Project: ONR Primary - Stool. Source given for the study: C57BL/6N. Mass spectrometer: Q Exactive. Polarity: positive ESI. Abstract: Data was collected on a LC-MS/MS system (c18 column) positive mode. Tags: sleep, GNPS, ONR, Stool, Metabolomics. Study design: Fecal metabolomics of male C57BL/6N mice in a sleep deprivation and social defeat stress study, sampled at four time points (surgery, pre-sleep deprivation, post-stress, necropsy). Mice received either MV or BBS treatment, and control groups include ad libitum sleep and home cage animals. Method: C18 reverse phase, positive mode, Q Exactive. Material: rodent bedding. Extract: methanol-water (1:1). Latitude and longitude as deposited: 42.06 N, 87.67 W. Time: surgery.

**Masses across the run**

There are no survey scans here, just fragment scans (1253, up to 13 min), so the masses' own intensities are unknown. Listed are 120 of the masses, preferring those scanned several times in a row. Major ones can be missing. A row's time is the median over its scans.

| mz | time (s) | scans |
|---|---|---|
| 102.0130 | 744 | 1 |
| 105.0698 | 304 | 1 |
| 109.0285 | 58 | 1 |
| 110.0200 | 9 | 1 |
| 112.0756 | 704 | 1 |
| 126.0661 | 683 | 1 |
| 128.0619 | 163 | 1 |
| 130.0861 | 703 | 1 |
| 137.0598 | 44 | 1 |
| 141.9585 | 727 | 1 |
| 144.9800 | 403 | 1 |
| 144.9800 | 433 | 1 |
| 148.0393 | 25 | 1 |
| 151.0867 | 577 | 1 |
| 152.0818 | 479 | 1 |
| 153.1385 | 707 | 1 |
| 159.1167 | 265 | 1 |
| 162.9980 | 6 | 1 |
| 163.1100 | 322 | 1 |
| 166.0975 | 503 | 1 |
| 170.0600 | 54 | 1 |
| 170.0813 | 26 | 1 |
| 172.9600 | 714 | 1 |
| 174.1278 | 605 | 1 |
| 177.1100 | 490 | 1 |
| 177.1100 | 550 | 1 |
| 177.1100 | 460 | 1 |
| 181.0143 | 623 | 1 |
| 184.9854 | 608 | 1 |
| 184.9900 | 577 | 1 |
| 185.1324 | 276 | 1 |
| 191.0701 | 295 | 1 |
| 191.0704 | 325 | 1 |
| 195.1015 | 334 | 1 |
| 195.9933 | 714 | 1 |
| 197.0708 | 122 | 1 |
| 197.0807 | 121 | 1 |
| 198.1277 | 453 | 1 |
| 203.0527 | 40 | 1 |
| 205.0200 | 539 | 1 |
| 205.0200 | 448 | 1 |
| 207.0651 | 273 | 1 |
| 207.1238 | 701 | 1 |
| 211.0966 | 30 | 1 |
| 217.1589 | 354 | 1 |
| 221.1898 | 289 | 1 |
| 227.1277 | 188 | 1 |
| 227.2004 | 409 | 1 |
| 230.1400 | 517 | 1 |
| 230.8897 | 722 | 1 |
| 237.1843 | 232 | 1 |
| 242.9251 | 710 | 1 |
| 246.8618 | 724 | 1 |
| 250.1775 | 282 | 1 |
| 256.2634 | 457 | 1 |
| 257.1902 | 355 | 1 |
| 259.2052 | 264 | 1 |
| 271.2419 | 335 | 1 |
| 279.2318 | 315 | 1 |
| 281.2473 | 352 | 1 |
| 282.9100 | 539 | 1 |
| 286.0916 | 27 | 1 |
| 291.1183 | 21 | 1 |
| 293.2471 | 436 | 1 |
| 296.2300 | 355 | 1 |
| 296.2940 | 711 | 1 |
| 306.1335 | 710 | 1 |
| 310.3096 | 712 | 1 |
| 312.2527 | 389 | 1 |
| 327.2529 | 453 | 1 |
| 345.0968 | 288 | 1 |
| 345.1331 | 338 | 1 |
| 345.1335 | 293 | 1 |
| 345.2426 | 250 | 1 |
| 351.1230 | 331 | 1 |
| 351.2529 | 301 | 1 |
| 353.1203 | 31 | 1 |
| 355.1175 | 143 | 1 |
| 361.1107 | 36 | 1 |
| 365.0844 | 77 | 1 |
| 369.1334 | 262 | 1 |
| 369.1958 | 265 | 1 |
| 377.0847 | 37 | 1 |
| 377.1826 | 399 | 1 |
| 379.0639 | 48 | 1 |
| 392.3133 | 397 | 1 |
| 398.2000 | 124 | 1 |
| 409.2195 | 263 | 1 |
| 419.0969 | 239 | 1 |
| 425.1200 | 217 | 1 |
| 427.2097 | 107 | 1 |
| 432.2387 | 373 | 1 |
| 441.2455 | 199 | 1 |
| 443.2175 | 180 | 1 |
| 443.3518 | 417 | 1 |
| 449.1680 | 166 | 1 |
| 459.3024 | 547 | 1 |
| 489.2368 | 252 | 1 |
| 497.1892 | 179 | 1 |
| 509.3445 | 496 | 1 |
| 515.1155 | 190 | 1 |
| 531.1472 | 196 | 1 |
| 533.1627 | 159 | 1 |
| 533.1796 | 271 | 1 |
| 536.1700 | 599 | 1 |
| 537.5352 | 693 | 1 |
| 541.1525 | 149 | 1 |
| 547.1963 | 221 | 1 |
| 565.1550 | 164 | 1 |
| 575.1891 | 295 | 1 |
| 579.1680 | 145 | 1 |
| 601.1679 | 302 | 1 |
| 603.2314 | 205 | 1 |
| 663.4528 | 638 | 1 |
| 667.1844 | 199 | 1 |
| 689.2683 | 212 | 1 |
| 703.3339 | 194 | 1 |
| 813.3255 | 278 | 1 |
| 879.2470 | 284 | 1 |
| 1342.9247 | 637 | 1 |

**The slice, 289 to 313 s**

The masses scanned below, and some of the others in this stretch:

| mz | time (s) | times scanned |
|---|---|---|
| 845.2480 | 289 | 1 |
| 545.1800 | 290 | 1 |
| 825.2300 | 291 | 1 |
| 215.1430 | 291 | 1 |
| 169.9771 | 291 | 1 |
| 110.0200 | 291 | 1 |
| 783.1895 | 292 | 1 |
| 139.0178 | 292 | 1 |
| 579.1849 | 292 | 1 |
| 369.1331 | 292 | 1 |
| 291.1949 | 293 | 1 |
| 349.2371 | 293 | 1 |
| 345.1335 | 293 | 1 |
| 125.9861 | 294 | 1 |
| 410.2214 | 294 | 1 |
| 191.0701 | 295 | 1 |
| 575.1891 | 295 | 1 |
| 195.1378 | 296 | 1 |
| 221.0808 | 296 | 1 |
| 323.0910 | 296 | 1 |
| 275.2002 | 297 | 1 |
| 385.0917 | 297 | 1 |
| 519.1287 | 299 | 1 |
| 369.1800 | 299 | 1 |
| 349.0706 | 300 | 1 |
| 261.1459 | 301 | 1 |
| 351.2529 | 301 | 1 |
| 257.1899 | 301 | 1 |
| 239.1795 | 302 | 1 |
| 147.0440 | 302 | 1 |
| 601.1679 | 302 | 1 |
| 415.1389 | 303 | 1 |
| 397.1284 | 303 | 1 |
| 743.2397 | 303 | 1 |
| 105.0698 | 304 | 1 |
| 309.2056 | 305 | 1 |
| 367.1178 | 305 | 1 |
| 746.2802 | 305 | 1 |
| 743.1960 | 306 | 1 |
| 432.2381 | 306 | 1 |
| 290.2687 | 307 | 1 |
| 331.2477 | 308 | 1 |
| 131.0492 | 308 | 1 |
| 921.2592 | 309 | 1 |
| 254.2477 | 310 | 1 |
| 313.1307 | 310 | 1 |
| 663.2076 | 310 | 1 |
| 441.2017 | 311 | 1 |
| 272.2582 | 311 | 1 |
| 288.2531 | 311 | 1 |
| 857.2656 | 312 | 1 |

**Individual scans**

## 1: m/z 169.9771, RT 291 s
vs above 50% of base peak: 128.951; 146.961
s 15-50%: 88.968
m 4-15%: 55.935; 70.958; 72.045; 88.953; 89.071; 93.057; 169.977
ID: Reads as inorganic or metal-containing ion. (p = 0.80)

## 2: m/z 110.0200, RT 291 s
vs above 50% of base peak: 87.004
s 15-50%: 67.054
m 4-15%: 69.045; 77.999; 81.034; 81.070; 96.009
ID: Unknown.

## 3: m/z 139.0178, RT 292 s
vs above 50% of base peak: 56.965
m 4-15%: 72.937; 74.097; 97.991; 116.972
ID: Reads as inorganic or metal-containing ion. (p = 0.80)

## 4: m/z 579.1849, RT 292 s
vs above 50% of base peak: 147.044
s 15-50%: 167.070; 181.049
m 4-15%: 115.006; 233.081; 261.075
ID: Formula candidates: C31H31O11+, score 0.64. If right, neutral C31H30O11, [M+H]+. If C31H31O11+: peaks explained: 261.075 C14H13O5+, 233.081 C13H13O4+, 181.049 C9H9O4+, 167.070 C9H11O3+, 147.044 C9H7O2+.

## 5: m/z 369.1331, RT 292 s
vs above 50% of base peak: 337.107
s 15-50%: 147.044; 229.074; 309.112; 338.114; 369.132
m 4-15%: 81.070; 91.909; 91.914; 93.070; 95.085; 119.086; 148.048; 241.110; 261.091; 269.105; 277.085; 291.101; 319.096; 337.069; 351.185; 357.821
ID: Tentative composition C21H21O6+. (p = 0.85).
Peaks:
  369.132 = precursor
  338.114 = C20H18O5+•
  337.107 = C20H17O5+ (CH4O lost)
  319.096 = C20H15O4+
  309.112 = C19H17O4+ (C2H4O2 lost)
  291.101 = C19H15O3+ (C2H6O3 lost)
  277.085 = C18H13O3+ (C3H8O3 lost)
  261.091 = C18H13O2+ (C3H8O4 lost)
  147.044 = C9H7O2+
  119.086 = C9H11+
  95.085 = C7H11+
  93.070 = C7H9+
  81.070 = C6H9+

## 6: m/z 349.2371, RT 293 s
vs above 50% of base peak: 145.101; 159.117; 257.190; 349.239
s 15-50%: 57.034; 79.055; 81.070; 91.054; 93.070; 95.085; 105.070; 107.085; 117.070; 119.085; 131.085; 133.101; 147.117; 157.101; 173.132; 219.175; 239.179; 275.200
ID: Tentatively the lipid MG 18:4;O (C21H34O5, [M+H-H2O]+). (p = 0.55).
Peaks:
  349.239 = precursor
  275.200 = C18H27O2+ (C3H6O2 lost)
  257.190 = C18H25O+ (C3H8O3 lost)
  239.179 = C18H23+
  219.175 = C15H23O+ (C6H10O3 lost)
  173.132 = C13H17+ (C8H16O4 lost)
  159.117 = C12H15+ (C9H18O4 lost)
  157.101 = C12H13+ (C9H20O4 lost)
  147.117 = C11H15+
  145.101 = C11H13+
  133.101 = C10H13+
  131.085 = C10H11+
  119.085 = C9H11+
  117.070 = C9H9+
  107.085 = C8H11+
  105.070 = C8H9+
  95.085 = C7H11+
  93.070 = C7H9+
  91.054 = C7H7+
  81.070 = C6H9+
  79.055 = C6H7+
  57.034 = C3H5O+

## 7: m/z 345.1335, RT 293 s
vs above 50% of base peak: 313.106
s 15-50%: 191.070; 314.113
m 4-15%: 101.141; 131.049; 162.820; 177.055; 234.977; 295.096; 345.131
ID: C19H21O6+; most likely C19H20O6 as [M+H]+. No structure assigned. This scan alone may not settle the call. (p = 0.75).
Peaks:
  345.131 = precursor
  313.106 = C18H17O5+ (CH4O lost)
  295.096 = C18H15O4+
  191.070 = C11H11O3+ (C8H10O3 lost)
  177.055 = C10H9O3+ (C9H12O3 lost)
  131.049 = C9H7O+

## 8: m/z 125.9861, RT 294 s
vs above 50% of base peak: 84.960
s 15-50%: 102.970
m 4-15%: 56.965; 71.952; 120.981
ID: Reads as calcium adduct ion (CaC3H4NO2+). (p = 0.65)

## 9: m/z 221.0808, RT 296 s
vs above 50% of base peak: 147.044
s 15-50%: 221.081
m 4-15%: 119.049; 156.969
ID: Composition C12H13O4+; not identified further. (p = 1.00).
Peaks:
  221.081 = precursor
  147.044 = C9H7O2+ (C3H6O2 lost)
  119.049 = C8H7O+ (C4H6O3 lost)

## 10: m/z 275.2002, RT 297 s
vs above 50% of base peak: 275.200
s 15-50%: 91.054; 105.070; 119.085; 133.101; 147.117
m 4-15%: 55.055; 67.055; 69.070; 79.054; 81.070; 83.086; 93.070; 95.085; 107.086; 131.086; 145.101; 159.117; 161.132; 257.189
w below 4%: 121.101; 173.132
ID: Composition C18H27O2+; not identified further. (p = 1.00). Class: Fatty Acyls.
Peaks:
  275.200 = precursor
  257.189 = C18H25O+ (H2O lost)
  173.132 = C13H17+ (C5H10O2 lost)
  161.132 = C12H17+ (C6H10O2 lost)
  159.117 = C12H15+ (C6H12O2 lost)
  147.117 = C11H15+ (C7H12O2 lost)
  145.101 = C11H13+ (C7H14O2 lost)
  133.101 = C10H13+ (C8H14O2 lost)
  131.086 = C10H11+ (C8H16O2 lost)
  121.101 = C9H13+ (C9H14O2 lost)
  119.085 = C9H11+ (C9H16O2 lost)
  107.086 = C8H11+ (C10H16O2 lost)
  105.070 = C8H9+ (C10H18O2 lost)
  95.085 = C7H11+ (C11H16O2 lost)
  93.070 = C7H9+ (C11H18O2 lost)
  91.054 = C7H7+ (C11H20O2 lost)
  83.086 = C6H11+ (C12H16O2 lost)
  81.070 = C6H9+ (C12H18O2 lost)
  79.054 = C6H7+ (C12H20O2 lost)
  69.070 = C5H9+
  67.055 = C5H7+
  55.055 = C4H7+

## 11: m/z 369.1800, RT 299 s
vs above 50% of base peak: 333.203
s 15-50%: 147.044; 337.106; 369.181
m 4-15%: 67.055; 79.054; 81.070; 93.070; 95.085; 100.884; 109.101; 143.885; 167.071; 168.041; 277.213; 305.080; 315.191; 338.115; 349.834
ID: C18H31ClNaO4+; most likely C18H31ClO4 as [M+Na]+. No structure assigned. (p = 0.93).
Peaks:
  369.181 = precursor
  333.203 = C18H30NaO4+ (HCl lost)
  277.213 = C16H30NaO2+ (C2HClO2 lost)
  167.071 = C9H11O3+
  109.101 = C8H13+
  95.085 = C7H11+
  93.070 = C7H9+
  81.070 = C6H9+
  79.054 = C6H7+
  67.055 = C5H7+

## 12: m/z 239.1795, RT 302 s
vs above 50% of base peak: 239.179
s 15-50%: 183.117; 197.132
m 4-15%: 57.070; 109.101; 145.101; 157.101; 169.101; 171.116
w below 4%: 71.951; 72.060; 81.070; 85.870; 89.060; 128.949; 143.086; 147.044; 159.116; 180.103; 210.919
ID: Composition C18H23+; not identified further. (p = 1.00).
Chance of each structure for C18H24O [M+H-H2O]+:
  8% CC12CCCC1c1ccc3c(c1CC2)CCC(O)C3
  8% CC12CCc3c(ccc4c3CCCC4)C1CCC2O
  84% none of these
Peaks:
  239.179 = precursor
  197.132 = C15H17+ (C3H6 lost)
  183.117 = C14H15+ (C4H8 lost)
  171.116 = C13H15+ (C5H8 lost)
  169.101 = C13H13+ (C5H10 lost)
  159.116 = C12H15+ (C6H8 lost)
  157.101 = C12H13+ (C6H10 lost)
  145.101 = C11H13+ (C7H10 lost)
  143.086 = C11H11+ (C7H12 lost)
  109.101 = C8H13+ (C10H10 lost)
  81.070 = C6H9+ (C12H14 lost)
  57.070 = C4H9+ (C14H14 lost)

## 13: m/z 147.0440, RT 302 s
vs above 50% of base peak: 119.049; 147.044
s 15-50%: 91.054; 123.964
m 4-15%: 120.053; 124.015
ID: Composition C9H7O2+; not identified further. (p = 1.00).
Peaks:
  147.044 = precursor
  119.049 = C8H7O+ (CO lost)
  91.054 = C7H7+ (C2O2 lost)

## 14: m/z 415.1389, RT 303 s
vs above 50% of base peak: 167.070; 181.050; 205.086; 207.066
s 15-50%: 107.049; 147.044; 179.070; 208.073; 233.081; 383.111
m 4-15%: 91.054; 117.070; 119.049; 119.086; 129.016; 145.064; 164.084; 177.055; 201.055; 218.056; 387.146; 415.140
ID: Tentative composition C22H23O8+. (p = 0.77).
Peaks:
  415.140 = precursor
  233.081 = C13H13O4+ (C9H10O4 lost)
  208.073 = C11H12O4+•
  207.066 = C11H11O4+
  205.086 = C12H13O3+
  201.055 = C12H9O3+
  181.050 = C9H9O4+
  179.070 = C10H11O3+
  177.055 = C10H9O3+
  167.070 = C9H11O3+
  147.044 = C9H7O2+
  145.064 = C10H9O+
  119.086 = C9H11+
  119.049 = C8H7O+
  117.070 = C9H9+
  107.049 = C7H7O+
  91.054 = C7H7+

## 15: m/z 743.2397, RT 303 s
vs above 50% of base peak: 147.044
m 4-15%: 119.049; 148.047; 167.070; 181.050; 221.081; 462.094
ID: Small ions: 167.070 C9H11O3+. Formula candidates: C34H39N4O15+, score 0.08.

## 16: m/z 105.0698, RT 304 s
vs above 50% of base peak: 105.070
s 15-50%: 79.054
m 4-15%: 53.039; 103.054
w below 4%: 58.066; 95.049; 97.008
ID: Composition C8H9+; not identified further. (p = 1.00).
Peaks:
  105.070 = precursor
  79.054 = C6H7+ (C2H2 lost)
  53.039 = C4H5+ (C4H4 lost)

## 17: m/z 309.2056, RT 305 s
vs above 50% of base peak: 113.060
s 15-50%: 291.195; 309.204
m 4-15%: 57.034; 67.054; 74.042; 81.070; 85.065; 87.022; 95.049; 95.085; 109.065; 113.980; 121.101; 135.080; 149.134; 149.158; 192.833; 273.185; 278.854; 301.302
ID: Composition C18H29O4+; not identified further. (p = 0.97).
Peaks:
  309.204 = precursor
  291.195 = C18H27O3+ (H2O lost)
  273.185 = C18H25O2+ (2 H2O lost)
  135.080 = C9H11O+ (C9H18O3 lost)
  121.101 = C9H13+ (C9H16O4 lost)
  113.060 = C6H9O2+ (C12H20O2 lost)
  109.065 = C7H9O+
  95.085 = C7H11+
  95.049 = C6H7O+
  85.065 = C5H9O+
  81.070 = C6H9+
  67.054 = C5H7+
  57.034 = C3H5O+

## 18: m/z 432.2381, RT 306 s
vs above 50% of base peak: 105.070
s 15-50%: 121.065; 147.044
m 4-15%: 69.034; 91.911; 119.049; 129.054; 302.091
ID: Composition C24H34NO6+; not identified further. (p = 1.00).
Peaks:
  147.044 = C9H7O2+
  129.054 = C6H9O3+
  121.065 = C8H9O+
  119.049 = C8H7O+
  105.070 = C8H9+
  69.034 = C4H5O+

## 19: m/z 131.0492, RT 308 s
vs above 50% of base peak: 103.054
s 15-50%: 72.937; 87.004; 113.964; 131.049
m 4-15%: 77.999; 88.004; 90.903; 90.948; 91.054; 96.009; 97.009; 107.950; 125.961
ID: Composition C9H7O+; not identified further. (p = 0.92).
Chance of each structure:
  22% Cinnamic acid, O=C(O)C=Cc1ccccc1 as [M+H-H2O]+
  4% Indenone, O=C1C=Cc2ccccc21 as [M+H]+
  74% none of these
Peaks:
  131.049 = precursor
  103.054 = C8H7+ (CO lost)

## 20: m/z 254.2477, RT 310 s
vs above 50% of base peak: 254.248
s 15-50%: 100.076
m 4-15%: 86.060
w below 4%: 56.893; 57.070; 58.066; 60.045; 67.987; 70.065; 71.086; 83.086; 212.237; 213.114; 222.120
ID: Composition C16H32NO+; not identified further. (p = 0.99).
Peaks:
  254.248 = precursor
  212.237 = C14H30N+ (C2H2O lost)
  100.076 = C5H10NO+ (C11H22 lost)
  86.060 = C4H8NO+ (C12H24 lost)
  83.086 = C6H11+ (C10H21NO lost)
  71.086 = C5H11+ (C11H21NO lost)
  70.065 = C4H8N+ (C12H24O lost)
  60.045 = C2H6NO+ (C14H26 lost)
  58.066 = C3H8N+ (C13H24O lost)
  57.070 = C4H9+ (C12H23NO lost)

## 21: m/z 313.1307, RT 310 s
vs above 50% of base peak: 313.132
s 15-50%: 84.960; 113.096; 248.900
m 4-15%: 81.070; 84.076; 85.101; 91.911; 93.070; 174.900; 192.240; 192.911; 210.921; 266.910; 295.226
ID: Small ions: 113.096 C7H13O+, 93.070 C7H9+, 85.101 C6H13+, 81.070 C6H9+.

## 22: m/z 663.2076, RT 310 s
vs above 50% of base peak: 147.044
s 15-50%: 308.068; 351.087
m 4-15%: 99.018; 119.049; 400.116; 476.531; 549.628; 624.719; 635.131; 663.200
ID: Formula candidates: C35H35O13+, score 0.57. If right, neutral C35H34O13, [M+H]+. If C35H35O13+: peaks explained: 351.087 C20H15O6+, 147.044 C9H7O2+, 119.049 C8H7O+.

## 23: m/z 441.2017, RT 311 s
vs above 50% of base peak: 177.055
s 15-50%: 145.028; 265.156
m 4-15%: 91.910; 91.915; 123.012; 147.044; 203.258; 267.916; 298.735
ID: Best structure, with high confidence: Diferuloyl putrescine, COc1cc(C=CC(=O)NCCCCNC(=O)C=Cc2ccc(O)c(OC)c2)ccc1O (C24H28N2O6, [M+H]+). (p = 0.91). Class: Cinnamic acids and derivatives.
Chance of each structure for C24H28N2O6 [M+H]+:
  91% Diferuloyl putrescine, COc1cc(C=CC(=O)NCCCCNC(=O)C=Cc2ccc(O)c(OC)c2)ccc1O
  9% none of these
Peaks:
  177.055 = C10H9O3+ feruloyl acylium
  147.044 = C9H7O2+ coumaroyl acylium
  145.028 = C9H5O2+

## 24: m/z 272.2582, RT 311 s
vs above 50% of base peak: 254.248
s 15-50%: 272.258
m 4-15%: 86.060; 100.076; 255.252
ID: C16H34NO2+; most likely C16H33NO2 as [M+H]+. No structure assigned. (p = 0.81).
Chance of each structure for C16H33NO2 [M+H]+:
  11% CCCCCCCCCCCCN1CCOC(O)C1 (in silico)
  89% none of these
Peaks:
  272.258 = precursor
  254.248 = C16H32NO+ (H2O lost)
  100.076 = C5H10NO+ (C11H24O lost)
  86.060 = C4H8NO+ (C12H26O lost)

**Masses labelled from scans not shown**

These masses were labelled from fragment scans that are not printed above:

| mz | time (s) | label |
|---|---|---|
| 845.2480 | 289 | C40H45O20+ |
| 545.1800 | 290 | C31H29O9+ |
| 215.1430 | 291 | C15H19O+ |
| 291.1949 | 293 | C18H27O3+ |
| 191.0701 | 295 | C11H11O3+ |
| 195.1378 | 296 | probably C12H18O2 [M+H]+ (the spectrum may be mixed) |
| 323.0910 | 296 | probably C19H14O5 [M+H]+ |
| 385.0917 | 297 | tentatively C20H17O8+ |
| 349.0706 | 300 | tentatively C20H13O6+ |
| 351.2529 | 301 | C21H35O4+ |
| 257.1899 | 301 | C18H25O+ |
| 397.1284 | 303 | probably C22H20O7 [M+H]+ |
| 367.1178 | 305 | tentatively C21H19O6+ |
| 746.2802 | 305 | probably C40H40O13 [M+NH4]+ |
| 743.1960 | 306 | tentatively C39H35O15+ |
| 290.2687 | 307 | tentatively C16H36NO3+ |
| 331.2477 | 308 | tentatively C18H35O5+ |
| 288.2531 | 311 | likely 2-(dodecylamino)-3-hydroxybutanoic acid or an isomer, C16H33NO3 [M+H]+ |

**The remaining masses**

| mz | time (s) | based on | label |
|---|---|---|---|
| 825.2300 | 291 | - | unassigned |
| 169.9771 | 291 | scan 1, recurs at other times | probably an inorganic or metal-containing ion (perhaps background, or a peak's tail) |
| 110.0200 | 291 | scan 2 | unassigned |
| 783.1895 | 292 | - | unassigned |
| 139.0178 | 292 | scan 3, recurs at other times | probably an inorganic or metal-containing ion (perhaps background, or a peak's tail) |
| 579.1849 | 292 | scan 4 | unassigned |
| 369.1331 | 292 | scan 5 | tentatively C21H21O6+ |
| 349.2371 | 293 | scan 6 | tentatively MG 18:4;O, C21H34O5 [M+H-H2O]+ |
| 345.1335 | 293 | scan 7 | probably C19H20O6 [M+H]+ |
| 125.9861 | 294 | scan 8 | probably a calcium adduct ion |
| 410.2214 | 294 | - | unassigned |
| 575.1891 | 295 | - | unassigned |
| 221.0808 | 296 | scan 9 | C12H13O4+ |
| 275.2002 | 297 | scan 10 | C18H27O2+ |
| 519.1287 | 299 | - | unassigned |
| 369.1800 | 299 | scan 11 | probably C18H31ClO4 [M+Na]+ |
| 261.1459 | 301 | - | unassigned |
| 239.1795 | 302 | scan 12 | C18H23+ |
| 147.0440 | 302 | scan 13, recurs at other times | C9H7O2+ (perhaps background, or a peak's tail) |
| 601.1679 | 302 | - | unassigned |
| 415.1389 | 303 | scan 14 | tentatively C22H23O8+ |
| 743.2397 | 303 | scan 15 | unassigned |
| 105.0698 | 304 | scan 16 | C8H9+ |
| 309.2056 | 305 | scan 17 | C18H29O4+ |
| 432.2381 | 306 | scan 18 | C24H34NO6+ |
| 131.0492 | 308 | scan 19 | C9H7O+ |
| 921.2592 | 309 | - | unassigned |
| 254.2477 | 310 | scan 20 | C16H32NO+ |
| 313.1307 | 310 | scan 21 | unassigned |
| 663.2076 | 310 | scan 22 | unassigned |
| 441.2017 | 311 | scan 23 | Diferuloyl putrescine, C24H28N2O6 [M+H]+ |
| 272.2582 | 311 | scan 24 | probably C16H33NO2 [M+H]+ |
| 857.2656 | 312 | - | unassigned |